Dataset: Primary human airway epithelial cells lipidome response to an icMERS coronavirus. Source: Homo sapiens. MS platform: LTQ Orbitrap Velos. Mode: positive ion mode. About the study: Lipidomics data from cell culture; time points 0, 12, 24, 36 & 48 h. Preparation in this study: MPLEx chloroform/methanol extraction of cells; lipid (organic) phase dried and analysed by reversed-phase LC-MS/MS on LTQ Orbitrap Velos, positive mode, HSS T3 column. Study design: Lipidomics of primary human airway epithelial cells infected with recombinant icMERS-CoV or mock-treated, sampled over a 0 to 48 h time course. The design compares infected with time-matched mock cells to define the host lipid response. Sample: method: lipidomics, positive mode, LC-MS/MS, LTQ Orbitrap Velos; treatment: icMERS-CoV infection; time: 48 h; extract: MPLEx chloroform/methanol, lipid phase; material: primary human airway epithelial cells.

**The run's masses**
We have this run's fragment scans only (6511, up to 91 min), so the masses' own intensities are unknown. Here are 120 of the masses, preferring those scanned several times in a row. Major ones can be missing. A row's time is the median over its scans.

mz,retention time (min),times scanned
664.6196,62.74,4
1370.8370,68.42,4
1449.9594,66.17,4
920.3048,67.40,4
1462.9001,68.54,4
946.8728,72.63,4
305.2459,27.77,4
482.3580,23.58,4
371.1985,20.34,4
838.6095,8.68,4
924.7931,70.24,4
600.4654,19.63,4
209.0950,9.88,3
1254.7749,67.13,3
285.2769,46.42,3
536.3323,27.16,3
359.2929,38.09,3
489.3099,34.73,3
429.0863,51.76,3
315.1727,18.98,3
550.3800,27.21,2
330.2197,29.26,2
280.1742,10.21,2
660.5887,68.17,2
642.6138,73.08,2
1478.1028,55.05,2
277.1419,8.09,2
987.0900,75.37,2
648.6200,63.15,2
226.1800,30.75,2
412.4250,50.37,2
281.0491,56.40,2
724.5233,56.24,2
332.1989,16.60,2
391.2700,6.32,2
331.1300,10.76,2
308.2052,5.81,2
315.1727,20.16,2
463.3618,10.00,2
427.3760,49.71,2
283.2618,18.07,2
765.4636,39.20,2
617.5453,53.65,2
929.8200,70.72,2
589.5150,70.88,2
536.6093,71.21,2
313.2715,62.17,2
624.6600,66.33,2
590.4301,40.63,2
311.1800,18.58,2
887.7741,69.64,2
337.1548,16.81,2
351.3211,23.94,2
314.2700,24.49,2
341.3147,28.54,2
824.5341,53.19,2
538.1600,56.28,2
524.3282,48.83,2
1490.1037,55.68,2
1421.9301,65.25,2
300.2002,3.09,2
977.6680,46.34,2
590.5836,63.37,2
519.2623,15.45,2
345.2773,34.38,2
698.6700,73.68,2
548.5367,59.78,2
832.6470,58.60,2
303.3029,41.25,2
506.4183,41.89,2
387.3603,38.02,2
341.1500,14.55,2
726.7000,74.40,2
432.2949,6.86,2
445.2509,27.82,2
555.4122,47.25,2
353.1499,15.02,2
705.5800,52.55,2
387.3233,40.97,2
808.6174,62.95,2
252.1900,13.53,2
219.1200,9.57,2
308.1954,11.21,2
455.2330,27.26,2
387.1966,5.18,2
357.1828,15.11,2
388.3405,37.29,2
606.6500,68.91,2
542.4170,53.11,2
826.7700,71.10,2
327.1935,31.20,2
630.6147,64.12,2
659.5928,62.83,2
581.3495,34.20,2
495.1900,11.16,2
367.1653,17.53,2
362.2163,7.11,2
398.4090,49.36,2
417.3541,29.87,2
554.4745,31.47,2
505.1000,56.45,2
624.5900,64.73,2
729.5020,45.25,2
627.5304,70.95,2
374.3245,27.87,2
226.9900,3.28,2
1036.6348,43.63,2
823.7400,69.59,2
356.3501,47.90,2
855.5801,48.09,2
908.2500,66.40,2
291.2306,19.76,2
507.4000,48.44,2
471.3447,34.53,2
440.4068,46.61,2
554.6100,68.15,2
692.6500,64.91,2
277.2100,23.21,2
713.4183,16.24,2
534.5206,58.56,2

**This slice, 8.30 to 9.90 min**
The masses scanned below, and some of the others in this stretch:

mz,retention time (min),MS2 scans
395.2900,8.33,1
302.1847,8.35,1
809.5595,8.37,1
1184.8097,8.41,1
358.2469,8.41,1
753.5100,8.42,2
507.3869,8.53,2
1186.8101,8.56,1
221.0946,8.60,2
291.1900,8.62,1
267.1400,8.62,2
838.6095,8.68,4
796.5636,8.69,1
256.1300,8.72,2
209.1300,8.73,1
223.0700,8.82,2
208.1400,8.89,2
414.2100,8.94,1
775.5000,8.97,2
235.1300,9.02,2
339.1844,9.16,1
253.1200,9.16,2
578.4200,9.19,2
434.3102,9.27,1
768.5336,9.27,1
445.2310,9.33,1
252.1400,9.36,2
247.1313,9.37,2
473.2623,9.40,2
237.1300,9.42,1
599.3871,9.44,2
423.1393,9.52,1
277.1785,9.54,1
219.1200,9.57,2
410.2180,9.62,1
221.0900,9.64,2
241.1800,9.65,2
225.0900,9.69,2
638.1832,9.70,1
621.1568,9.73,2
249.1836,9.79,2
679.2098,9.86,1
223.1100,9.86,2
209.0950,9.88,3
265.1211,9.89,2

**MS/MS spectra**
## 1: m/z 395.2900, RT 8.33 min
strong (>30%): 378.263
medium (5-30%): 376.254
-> Ion formula probably C22H39N2O4+. A better scan would help confirm this. Confidence 0.60.
Annotated peaks: 378.263 C22H36NO4+

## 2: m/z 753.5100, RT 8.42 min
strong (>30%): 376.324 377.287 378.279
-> Tentative formulas, best first: C41H74N2O8P+, score 0.17.

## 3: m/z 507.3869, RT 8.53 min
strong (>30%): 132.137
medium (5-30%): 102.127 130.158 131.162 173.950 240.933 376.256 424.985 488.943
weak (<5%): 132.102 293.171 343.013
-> Fragments with one fitting formula: 132.137 C7H18NO+, 130.158 C8H20N+, 102.127 C6H16N+.

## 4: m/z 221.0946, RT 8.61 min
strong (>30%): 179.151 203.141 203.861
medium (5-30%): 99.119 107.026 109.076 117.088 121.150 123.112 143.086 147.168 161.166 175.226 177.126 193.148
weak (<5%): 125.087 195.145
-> Composition C16H13O+; not identified further. A better scan would help confirm this. Much of the strong signal is not assigned to this ion.

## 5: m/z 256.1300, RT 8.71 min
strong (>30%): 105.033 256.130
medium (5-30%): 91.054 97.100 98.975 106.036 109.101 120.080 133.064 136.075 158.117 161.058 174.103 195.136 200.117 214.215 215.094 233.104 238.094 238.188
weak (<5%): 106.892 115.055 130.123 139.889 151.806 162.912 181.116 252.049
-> Fragments with one fitting formula: 158.117 C8H16NO2+, 136.075 C8H10NO+, 120.080 C8H10N+, 109.101 C8H13+, 97.100 C7H13+, 91.054 C7H7+.

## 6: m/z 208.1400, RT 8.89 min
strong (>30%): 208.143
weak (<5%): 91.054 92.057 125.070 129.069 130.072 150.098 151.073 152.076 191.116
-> No confident match or formula.

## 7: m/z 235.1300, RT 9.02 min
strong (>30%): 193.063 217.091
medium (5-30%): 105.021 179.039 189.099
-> Composition C14H19O3+; not identified further. A better scan would help confirm this. Much of the strong signal is not assigned to this ion.

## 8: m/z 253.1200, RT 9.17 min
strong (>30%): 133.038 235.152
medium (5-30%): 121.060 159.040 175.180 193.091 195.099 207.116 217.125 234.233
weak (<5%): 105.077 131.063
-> Composition C17H17O2+; not identified further. A better scan would help confirm this. Much of the strong signal is not assigned to this ion.

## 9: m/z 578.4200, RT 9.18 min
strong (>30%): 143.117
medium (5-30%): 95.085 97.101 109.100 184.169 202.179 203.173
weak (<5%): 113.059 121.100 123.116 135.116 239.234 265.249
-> Fragments with one fitting formula: 109.100 C8H13+, 97.101 C7H13+, 95.085 C7H11+.

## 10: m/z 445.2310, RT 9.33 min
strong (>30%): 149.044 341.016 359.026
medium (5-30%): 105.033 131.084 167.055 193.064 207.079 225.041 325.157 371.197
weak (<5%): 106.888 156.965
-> Likely siloxane background ion. Confidence 0.95.

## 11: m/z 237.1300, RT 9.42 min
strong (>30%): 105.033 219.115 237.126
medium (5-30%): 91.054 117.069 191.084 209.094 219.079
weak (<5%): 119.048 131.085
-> Fragments with one fitting formula: 117.069 C9H9+, 91.054 C7H7+.

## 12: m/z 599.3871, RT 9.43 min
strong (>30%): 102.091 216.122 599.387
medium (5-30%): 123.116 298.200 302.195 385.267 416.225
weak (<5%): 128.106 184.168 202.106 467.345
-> Tentative formulas, best first: C31H55N2O9+, score 0.31. Fragments with one fitting formula: 123.116 C9H15+, 102.091 C5H12NO+.

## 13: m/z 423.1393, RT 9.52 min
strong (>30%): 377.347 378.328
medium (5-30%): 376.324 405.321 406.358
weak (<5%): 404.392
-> Ion formula probably C22H24NaO7+. This ion alone may not settle the call. Much of the strong signal is not assigned to this ion.

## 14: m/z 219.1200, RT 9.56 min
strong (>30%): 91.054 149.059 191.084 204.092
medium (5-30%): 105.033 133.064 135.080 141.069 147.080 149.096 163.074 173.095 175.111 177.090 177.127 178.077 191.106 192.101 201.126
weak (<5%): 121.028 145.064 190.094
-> Fragments with one fitting formula: 91.054 C7H7+.

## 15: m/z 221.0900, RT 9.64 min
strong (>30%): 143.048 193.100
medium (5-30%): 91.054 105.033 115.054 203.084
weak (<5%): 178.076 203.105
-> Fragments with one fitting formula: 115.054 C9H7+, 91.054 C7H7+.

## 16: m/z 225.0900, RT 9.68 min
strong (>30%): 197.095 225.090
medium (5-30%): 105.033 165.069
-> Tentatively methyl 2-hydroxy-2,2-diphenylacetate, COC(=O)C(O)(c1ccccc1)c1ccccc1 (C15H14O3, [M+H-H2O]+). Confidence 0.69.
Possible structures for C15H14O3 [M+H-H2O]+ (probability): methyl 2-hydroxy-2,2-diphenylacetate, COC(=O)C(O)(c1ccccc1)c1ccccc1: 0.69; not listed: 0.31
Annotated peaks: 105.033 C7H5O+; 165.069 C13H9+; 197.095 C14H13O+; 225.090 precursor

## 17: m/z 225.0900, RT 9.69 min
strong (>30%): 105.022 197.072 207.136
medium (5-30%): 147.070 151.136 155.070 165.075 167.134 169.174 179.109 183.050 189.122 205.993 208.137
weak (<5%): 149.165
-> Composition C15H13O2+; not identified further. A better scan would help confirm this. Much of the strong signal is not assigned to this ion.

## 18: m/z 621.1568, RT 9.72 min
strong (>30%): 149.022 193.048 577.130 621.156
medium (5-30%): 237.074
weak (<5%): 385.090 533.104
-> Ion formula probably C32H29O13+. This ion alone may not settle the call. Confidence 0.73.
Annotated peaks: 149.022 C8H5O3+; 193.048 C10H9O4+; 237.074 C12H13O5+; 385.090 C20H17O8+; 533.104 C28H21O11+; 577.130 C30H25O12+; 621.156 precursor

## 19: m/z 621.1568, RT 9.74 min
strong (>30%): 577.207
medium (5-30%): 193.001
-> Ion formula probably C32H29O13+. This ion alone may not settle the call. Much of the strong signal is not assigned to this ion.

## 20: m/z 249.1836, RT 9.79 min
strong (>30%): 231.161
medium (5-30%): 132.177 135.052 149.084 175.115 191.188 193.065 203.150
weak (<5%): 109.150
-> Composition C16H25O2+; not identified further. A better scan would help confirm this. Much of the strong signal is not assigned to this ion.

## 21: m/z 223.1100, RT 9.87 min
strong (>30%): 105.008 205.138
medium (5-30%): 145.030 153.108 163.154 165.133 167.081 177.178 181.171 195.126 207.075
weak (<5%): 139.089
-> Ion formula probably C16H15O+. A better scan would help confirm this. Much of the strong signal is not assigned to this ion.

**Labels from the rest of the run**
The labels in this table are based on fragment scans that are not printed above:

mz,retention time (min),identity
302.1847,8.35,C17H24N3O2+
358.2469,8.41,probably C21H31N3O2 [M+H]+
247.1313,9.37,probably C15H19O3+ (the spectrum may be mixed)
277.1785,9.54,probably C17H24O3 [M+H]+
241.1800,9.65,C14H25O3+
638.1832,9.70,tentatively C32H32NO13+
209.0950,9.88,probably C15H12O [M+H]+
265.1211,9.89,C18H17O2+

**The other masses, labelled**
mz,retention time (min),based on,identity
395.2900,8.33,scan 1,tentatively C22H39N2O4+
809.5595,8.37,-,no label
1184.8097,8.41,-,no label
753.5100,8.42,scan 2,no label
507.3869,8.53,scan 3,no label
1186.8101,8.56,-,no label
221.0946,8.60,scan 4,probably C16H13O+ (the spectrum may be mixed)
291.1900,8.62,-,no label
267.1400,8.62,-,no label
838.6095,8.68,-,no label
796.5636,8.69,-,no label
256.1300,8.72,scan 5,no label
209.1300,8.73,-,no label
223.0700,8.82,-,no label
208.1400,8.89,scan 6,no label
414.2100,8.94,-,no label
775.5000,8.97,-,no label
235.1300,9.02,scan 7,probably C14H19O3+ (the spectrum may be mixed)
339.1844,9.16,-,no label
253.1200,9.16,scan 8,probably C17H17O2+ (the spectrum may be mixed)
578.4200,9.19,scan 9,no label
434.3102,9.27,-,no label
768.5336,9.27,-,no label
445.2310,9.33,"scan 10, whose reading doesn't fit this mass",no label
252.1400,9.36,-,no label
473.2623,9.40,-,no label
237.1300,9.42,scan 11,no label
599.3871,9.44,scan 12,no label
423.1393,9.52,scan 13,tentatively C22H24NaO7+ (the spectrum may be mixed)
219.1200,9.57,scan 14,no label
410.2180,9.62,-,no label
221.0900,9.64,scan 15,no label
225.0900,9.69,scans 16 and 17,"tentatively methyl 2-hydroxy-2,2-diphenylacetate, C15H14O3 [M+H-H2O]+"
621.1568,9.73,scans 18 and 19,tentatively C32H29O13+
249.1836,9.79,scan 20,probably C16H25O2+ (the spectrum may be mixed)
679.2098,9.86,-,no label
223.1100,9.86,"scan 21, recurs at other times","tentatively C16H15O+ (the spectrum may be mixed) (perhaps background, or a peak's tail)"